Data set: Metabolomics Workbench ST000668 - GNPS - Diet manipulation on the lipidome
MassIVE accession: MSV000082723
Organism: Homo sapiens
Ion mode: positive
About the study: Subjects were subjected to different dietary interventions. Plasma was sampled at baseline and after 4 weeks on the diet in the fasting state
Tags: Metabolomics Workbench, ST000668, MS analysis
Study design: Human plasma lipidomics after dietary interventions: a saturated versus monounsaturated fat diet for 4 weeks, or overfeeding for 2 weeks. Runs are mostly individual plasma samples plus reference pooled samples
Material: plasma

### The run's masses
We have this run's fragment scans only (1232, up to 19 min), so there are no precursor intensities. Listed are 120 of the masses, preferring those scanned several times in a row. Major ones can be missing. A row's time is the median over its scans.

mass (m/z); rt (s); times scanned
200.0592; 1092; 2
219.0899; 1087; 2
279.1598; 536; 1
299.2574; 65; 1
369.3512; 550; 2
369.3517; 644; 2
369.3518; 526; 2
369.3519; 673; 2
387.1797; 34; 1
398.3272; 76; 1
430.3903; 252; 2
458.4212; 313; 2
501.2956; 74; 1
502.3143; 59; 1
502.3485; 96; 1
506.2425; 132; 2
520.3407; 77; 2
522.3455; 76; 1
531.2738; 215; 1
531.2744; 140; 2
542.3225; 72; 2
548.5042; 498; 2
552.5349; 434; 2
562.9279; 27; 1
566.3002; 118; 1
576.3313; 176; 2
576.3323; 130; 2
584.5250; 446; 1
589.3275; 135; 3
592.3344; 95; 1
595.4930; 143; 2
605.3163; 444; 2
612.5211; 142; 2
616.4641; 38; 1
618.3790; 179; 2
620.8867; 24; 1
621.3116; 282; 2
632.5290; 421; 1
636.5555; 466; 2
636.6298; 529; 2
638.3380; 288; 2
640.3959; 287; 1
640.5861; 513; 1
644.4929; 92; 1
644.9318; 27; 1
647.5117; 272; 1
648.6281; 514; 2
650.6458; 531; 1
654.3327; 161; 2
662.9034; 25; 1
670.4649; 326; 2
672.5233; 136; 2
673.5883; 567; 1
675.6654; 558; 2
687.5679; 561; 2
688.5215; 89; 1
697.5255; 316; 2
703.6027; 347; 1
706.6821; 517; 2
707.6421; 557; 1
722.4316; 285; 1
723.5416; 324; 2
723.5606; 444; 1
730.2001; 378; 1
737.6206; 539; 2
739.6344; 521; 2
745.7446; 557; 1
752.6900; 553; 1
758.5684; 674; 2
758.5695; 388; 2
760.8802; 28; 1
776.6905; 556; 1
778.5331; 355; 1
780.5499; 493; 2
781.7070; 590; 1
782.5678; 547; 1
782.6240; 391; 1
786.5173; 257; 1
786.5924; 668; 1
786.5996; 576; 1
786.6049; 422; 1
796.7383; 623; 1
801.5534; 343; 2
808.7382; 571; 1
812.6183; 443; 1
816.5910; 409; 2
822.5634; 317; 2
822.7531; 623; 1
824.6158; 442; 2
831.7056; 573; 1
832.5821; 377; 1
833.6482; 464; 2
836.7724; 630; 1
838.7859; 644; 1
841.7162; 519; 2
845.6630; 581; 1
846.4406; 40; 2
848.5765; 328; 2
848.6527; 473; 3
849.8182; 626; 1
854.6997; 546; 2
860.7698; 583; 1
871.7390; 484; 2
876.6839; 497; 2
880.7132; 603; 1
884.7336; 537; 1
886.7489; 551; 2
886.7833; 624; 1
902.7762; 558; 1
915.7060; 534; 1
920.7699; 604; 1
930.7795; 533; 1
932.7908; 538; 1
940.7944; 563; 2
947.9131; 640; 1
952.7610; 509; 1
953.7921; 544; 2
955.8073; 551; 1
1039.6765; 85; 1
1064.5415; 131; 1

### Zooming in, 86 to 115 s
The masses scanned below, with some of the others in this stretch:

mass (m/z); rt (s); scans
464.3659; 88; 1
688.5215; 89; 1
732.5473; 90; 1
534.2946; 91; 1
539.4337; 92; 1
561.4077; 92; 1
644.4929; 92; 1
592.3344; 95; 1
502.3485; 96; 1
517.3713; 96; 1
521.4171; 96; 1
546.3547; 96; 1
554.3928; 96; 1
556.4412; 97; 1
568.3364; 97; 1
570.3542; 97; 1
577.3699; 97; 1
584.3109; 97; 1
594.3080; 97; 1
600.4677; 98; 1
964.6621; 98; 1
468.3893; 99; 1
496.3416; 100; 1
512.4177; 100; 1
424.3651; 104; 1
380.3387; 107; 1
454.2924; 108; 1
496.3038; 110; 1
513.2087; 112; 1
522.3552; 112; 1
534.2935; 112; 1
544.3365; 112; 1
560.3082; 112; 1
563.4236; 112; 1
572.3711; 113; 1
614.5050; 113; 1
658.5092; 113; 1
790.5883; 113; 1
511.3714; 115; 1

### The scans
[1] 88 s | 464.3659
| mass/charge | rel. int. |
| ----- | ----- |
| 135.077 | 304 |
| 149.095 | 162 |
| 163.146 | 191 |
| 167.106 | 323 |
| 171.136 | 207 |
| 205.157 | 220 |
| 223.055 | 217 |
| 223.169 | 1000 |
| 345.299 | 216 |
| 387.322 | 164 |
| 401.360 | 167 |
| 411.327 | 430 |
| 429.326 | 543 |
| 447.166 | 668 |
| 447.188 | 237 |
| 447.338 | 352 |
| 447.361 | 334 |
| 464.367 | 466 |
Losses from the precursor: NH3 to 447.338, H2O + NH3 to 429.326. No confident formula. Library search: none.

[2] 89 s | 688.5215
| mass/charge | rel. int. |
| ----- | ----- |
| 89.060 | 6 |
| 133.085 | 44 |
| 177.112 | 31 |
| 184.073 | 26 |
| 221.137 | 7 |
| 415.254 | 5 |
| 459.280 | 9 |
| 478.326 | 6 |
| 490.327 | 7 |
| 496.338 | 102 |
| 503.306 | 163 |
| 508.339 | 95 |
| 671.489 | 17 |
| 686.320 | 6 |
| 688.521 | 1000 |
Tentative composition C34H74NO12+.
Assigned peaks:
- 688.521: C34H74NO12+ precursor
- 671.489: C34H71O12+ (loss of NH3)
- 503.306: C22H47O12+
- 459.280: C20H43O11+
- 221.137: C10H21O5+
- 177.112: C8H17O4+
- 133.085: C6H13O3+
Ranked candidates for C34H70O12 [M+NH4]+:
- CCCCCCCCCCCCOCCOCCOCCOCCOCCOCCOCCOCCOCCOCCOCCO: 0.31
- CCCCCCCCCCC(C)OCCOCCOCCOCCOCCOCCOCCOCCOCCOCCOCCO (in silico): 0.03
- not listed: 0.66

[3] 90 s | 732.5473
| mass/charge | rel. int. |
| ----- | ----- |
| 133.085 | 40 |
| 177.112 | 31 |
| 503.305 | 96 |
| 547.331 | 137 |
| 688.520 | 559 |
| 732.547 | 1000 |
Tentative composition C36H78NO13+. A better scan would help confirm this.

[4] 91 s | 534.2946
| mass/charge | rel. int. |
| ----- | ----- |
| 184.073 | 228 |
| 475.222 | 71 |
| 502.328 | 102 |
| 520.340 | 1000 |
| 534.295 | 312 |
Tentative composition C24H50KNO7P+. Much of the strong signal is not assigned to this ion.

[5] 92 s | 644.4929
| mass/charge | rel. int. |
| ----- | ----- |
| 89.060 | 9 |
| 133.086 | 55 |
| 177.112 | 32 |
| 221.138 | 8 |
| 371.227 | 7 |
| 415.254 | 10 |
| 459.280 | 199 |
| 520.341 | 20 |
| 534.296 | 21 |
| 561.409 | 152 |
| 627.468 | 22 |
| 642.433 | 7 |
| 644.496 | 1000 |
Likely formula C32H66O11 ([M+NH4]+, ion C32H70NO11+). Class: Organooxygen compounds.
Assigned peaks:
- 644.496: C32H70NO11+ precursor
- 627.468: C32H67O11+ (loss of NH3)
- 459.280: C20H43O11+
- 415.254: C18H39O10+
- 221.138: C10H21O5+
- 177.112: C8H17O4+
- 133.086: C6H13O3+
- 89.060: C4H9O2+
Ranked candidates for C32H66O11 [M+NH4]+:
- CCCCCCCCCCCCOCCOCCOCCOCCOCCOCCOCCOCCOCCOCCO: 0.35
- CCCCCCCCCCC(C)OCCOCCOCCOCCOCCOCCOCCOCCOCCOCCO (in silico): 0.03
- not listed: 0.62

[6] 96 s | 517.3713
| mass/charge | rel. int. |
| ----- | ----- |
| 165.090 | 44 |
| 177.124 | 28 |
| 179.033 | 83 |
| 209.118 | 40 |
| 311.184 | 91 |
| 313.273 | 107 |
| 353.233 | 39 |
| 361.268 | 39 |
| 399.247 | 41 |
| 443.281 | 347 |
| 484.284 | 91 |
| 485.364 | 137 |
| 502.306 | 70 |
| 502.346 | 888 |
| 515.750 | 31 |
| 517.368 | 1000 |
Likely formula C26H54O8 ([M+Na]+, ion C26H54NaO8+). This ion alone may not settle the call.
Assigned peaks:
- 517.368: C26H54NaO8+ precursor
- 313.273: C19H37O3+
- 209.118: C12H17O3+
- 165.090: C10H13O2+

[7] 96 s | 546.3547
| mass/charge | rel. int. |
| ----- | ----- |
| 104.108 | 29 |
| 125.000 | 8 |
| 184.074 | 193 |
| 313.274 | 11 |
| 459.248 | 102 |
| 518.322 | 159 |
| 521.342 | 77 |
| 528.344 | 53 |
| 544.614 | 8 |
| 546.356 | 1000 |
lysophosphatidylcholine; LPC 20:3; C28H52NO7P; [M+H]+.
Assigned peaks:
- 546.356: C28H53NO7P+ precursor
- 528.344: C28H51NO6P+ (loss of H2O)
- 518.322: C26H49NO7P+ (loss of C2H4)
- 459.248: C23H40O7P+ (loss of C5H13N)
- 313.274: C19H37O3+
- 184.074: C5H15NO4P+
- 104.108: C5H14NO+

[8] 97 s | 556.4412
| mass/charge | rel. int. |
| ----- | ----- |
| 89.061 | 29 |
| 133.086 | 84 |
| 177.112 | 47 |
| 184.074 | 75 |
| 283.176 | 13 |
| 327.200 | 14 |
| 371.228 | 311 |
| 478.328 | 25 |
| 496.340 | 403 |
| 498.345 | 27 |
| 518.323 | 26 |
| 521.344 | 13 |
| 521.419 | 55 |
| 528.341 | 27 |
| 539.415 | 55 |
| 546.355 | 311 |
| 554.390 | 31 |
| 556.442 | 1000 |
Composition C28H62NO9+; not identified further.

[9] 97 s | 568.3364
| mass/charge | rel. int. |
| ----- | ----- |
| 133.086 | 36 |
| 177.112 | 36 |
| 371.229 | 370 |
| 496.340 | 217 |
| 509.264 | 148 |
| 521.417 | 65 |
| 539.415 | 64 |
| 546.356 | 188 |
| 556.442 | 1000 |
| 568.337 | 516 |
Comes out with scan 7, and together they fit one molecule, C28H52NO7P, as [M+H]+ there and [M+Na]+ here. So this ion is probably C28H52NNaO7P+.

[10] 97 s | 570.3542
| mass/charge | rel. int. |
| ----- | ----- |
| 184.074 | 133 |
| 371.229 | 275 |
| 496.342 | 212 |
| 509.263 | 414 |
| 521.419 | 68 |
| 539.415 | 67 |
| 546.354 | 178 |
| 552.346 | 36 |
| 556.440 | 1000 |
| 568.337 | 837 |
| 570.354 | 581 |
Composition C30H53NO7P+; not identified further. A better scan would help confirm this.

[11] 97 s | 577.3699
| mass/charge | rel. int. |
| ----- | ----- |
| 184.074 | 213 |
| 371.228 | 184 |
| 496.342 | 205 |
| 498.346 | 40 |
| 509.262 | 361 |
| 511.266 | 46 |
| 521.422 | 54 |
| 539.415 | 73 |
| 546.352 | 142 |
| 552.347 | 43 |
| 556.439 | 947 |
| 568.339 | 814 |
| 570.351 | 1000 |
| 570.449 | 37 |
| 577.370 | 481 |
Tentative composition C28H58KO9+. This ion alone may not settle the call. Much of the strong signal is not assigned to this ion.

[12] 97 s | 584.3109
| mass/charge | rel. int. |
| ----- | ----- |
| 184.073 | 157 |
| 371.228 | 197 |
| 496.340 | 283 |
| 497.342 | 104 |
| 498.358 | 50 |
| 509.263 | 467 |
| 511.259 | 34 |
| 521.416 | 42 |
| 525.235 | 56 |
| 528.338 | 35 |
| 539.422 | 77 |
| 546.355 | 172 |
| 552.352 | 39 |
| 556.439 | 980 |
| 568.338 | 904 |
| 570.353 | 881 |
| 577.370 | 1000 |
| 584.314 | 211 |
Elutes with scan 7, and the two masses fit one molecule, C28H52NO7P, as [M+H]+ there and [M+K]+ here. So this ion is probably C28H52KNO7P+.

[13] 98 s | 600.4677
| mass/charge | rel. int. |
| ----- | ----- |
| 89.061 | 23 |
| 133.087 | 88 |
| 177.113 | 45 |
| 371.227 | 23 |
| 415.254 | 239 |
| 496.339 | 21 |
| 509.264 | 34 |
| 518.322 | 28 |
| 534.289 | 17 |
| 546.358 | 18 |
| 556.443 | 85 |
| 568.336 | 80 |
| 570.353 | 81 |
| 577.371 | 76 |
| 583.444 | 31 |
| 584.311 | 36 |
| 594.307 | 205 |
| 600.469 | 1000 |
Tentatively Polidocanol, CCCCCCCCCCCCOCCOCCOCCOCCOCCOCCOCCOCCOCCO or a related isomer (C30H62O10, [M+NH4]+).

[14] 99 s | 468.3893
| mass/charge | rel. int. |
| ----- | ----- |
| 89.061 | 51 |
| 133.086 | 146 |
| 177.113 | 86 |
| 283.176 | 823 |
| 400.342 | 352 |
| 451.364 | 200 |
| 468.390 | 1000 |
Composition C24H54NO7+; not identified further.
Assigned peaks:
- 468.390: C24H54NO7+ precursor
- 451.364: C24H51O7+ (loss of NH3)
- 400.342: C23H46NO4+
- 283.176: C12H27O7+

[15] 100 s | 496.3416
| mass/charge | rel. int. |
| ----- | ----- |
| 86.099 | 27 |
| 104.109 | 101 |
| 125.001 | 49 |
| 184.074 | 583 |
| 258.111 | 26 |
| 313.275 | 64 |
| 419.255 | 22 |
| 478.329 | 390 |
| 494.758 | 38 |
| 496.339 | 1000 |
LPC 16:0, C24H50NO7P, [M+H]+ (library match).
Assigned peaks:
- 496.339: C24H51NO7P+ precursor
- 478.329: C24H49NO6P+ (loss of H2O)
- 313.275: C19H37O3+
- 125.001: C2H6O4P+

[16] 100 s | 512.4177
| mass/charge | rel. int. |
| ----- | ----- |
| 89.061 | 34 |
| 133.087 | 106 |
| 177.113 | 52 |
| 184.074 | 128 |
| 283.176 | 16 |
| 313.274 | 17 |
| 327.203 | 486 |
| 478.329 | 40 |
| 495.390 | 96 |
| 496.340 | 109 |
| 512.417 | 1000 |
Comes out with scan 6, and together they fit one molecule, C26H54O8, as [M+Na]+ there and [M+NH4]+ here. That would make the ion C26H58NO8+.
Assigned peaks:
- 512.417: C26H58NO8+ precursor
- 495.390: C26H55O8+ (loss of NH3)
- 327.203: C14H31O8+
- 177.113: C8H17O4+
- 133.087: C6H13O3+
Ranked candidates for C26H54O8 [M+NH4]+:
- Dodecylheptaglycol, CCCCCCCCCCCCOCCOCCOCCOCCOCCOCCOCCO: 0.24
- CCCCCCCCCCC(C)OCCOCCOCCOCCOCCOCCOCCO (in silico): 0.04
- CCCCCCCC(CCCC)OCCOCCOCCOCCOCCOCCOCCO: 0.04
- not listed: 0.68

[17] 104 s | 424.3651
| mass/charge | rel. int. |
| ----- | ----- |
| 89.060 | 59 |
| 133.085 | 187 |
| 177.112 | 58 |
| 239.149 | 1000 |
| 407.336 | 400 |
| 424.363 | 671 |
Likely Laureth-5, CCCCCCCCCCCCOCCOCCOCCOCCOCCO or a close isomer (C22H46O6, [M+NH4]+).
Assigned peaks:
- 424.363: C22H50NO6+ precursor
- 407.336: C22H47O6+ (loss of NH3)
- 239.149: C10H23O6+

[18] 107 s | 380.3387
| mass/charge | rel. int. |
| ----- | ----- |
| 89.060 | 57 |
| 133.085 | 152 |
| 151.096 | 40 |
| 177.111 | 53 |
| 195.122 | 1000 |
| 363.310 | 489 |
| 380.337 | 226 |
Likely 3,6,9,12-Tetraoxatetracosan-1-ol, CCCCCCCCCCCCOCCOCCOCCOCCO or a close isomer (C20H42O5, [M+NH4]+). Class: Organooxygen compounds.
Assigned peaks:
- 380.337: C20H46NO5+ precursor
- 363.310: C20H43O5+ (loss of NH3)
- 195.122: C8H19O5+
- 151.096: C6H15O4+

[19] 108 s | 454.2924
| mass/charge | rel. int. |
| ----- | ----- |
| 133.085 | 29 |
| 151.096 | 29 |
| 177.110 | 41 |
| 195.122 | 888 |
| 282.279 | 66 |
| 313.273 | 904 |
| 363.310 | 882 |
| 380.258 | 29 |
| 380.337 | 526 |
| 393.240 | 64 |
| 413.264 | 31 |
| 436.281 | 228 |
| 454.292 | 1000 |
lysophosphatidylethanolamine; LPE 16:0; C21H44NO7P; [M+H]+.
Assigned peaks:
- 454.292: C21H45NO7P+ precursor
- 436.281: C21H43NO6P+ (loss of H2O)
- 393.240: C19H38O6P+ (loss of C2H7NO)
- 313.273: C19H37O3+
- 282.279: C18H36NO+

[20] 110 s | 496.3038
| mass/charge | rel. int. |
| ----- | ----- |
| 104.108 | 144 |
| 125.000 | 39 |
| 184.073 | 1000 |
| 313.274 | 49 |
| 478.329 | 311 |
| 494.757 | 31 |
Probably PC 15:0, C23H46NO8P, as [M+H]+.
Assigned peaks:
- 313.274: C19H37O3+
- 184.073: C5H15NO4P+
- 104.108: C5H14NO+

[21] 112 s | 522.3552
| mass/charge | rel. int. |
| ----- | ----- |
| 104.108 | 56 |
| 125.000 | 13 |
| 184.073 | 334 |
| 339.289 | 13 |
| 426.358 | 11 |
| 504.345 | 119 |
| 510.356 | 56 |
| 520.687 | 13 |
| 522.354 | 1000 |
[M+H]+ of LPC 18:1, C26H52NO7P (rule-based lipid annotation). The chain is known only by its carbons and double bonds.
Assigned peaks:
- 522.354: C26H53NO7P+ precursor
- 504.345: C26H51NO6P+ (loss of H2O)
- 184.073: C5H15NO4P+
- 104.108: C5H14NO+

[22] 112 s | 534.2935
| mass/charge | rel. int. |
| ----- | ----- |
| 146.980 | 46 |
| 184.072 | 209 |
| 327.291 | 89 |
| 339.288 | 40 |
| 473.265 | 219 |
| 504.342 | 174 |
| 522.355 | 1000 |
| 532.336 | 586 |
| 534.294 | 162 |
Tentative composition C24H50KNO7P+. Much of the strong signal is not assigned to this ion.

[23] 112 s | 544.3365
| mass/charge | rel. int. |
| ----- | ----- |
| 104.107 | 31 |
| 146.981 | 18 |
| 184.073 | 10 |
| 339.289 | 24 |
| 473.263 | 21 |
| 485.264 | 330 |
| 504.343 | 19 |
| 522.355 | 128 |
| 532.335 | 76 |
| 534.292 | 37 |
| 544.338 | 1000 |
Appears at about the same time as scan 21, and together they fit one molecule, C26H52NO7P, as [M+H]+ there and [M+Na]+ here. The ion is then C26H52NNaO7P+.
Assigned peaks:
- 544.338: C26H52NNaO7P+ precursor
- 485.264: C23H43NaO7P+ (loss of C3H9N)
- 473.263: C22H43NaO7P+ (loss of C4H9N)
- 146.981: C2H5NaO4P+
- 104.107: C5H14NO+

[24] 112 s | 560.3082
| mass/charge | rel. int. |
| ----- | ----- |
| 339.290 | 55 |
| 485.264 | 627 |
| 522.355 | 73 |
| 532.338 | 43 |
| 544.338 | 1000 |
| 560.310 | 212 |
Comes out with scan 21, and the two masses fit one molecule, C26H52NO7P, as [M+H]+ there and [M+K]+ here. So this ion is probably C26H52KNO7P+.

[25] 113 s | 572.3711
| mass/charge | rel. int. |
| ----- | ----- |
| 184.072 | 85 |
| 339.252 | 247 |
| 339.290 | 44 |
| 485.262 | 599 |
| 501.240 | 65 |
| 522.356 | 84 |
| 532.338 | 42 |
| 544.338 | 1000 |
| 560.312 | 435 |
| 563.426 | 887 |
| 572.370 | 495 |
Likely formula C30H54NO7P ([M+H]+, ion C30H55NO7P+). A better scan would help confirm this.
Assigned peaks:
- 572.370: C30H55NO7P+ precursor
- 544.338: C28H51NO7P+ (loss of C2H4)
- 532.338: C27H51NO7P+ (loss of C3H4)
- 522.356: C26H53NO7P+ (loss of C4H2)
- 485.262: C25H42O7P+ (loss of C5H13N)
- 339.290: C21H39O3+
- 339.252: C20H35O4+
- 184.072: C5H15NO4P+

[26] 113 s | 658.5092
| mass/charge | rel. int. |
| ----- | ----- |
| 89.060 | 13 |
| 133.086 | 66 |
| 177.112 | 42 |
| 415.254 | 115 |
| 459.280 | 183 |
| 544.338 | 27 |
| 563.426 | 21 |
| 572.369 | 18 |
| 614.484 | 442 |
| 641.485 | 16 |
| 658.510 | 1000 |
Tentative composition C33H72NO11+. A better scan would help confirm this.

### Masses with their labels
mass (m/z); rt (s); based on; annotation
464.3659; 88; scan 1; unlabelled
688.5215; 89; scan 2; tentatively C34H74NO12+, in a PEG-type series, so probably a contaminant
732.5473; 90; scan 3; tentatively C36H78NO13+, in a PEG-type series, so probably a contaminant
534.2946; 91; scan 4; tentatively C24H50KNO7P+ (the spectrum may be mixed)
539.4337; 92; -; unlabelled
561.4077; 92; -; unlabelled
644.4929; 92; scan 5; probably C32H66O11 [M+NH4]+, in a PEG-type series, so probably a contaminant
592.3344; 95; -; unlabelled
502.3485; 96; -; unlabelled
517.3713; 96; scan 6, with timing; probably [M+Na]+ of the molecule that gives 512.4177 (C26H54O8), in a PEG-type series, so probably a contaminant
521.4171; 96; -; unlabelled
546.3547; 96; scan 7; LPC 20:3, C28H52NO7P [M+H]+
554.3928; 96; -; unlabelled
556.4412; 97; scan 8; probably C28H62NO9+, in a PEG-type series, so probably a contaminant
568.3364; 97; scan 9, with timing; probably [M+Na]+ of the molecule that gives 546.3547 (LPC 20:3)
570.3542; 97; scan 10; probably C30H53NO7P+
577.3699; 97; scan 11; tentatively C28H58KO9+ (the spectrum may be mixed)
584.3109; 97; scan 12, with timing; probably [M+K]+ of the molecule that gives 546.3547 (LPC 20:3)
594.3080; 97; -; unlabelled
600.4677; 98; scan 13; tentatively Polidocanol or an isomer, C30H62O10 [M+NH4]+, usually a lab contaminant
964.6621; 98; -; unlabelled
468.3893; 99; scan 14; C24H54NO7+, in a PEG-type series, so probably a contaminant
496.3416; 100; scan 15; putatively LPC 16:0, C24H50NO7P [M+H]+
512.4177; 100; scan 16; probably C26H54O8 [M+NH4]+, in a PEG-type series, so probably a contaminant
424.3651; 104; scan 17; likely Laureth-5 or an isomer, C22H46O6 [M+NH4]+, usually a lab contaminant
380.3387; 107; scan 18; likely 3,6,9,12-Tetraoxatetracosan-1-ol or an isomer, C20H42O5 [M+NH4]+, usually a lab contaminant
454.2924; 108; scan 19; LPE 16:0, C21H44NO7P [M+H]+
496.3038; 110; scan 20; likely PC 15:0, C23H46NO8P [M+H]+
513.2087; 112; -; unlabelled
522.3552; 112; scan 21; LPC 18:1, C26H52NO7P [M+H]+
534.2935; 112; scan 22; tentatively C24H50KNO7P+ (the spectrum may be mixed)
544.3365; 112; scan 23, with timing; probably [M+Na]+ of the molecule that gives 522.3552 (LPC 18:1)
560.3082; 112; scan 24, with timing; probably [M+K]+ of the molecule that gives 522.3552 (LPC 18:1)
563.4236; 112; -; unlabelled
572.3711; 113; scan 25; probably C30H54NO7P [M+H]+
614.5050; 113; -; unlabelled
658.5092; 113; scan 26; tentatively C33H72NO11+
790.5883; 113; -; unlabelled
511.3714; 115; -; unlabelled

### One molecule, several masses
- At 96 s, 3 masses probably come from one molecule, LPC 20:3 (C28H52NO7P): 546.3547 [M+H]+, 568.3364 [M+Na]+ and 584.3109 [M+K]+.
- At 100 s, 2 masses probably come from one molecule, C26H54O8, in a PEG-type series, so probably a contaminant: 512.4177 [M+NH4]+ and 517.3713 [M+Na]+.
- At 112 s, 3 masses probably come from one molecule, LPC 18:1 (C26H52NO7P): 522.3552 [M+H]+, 544.3365 [M+Na]+ and 560.3082 [M+K]+.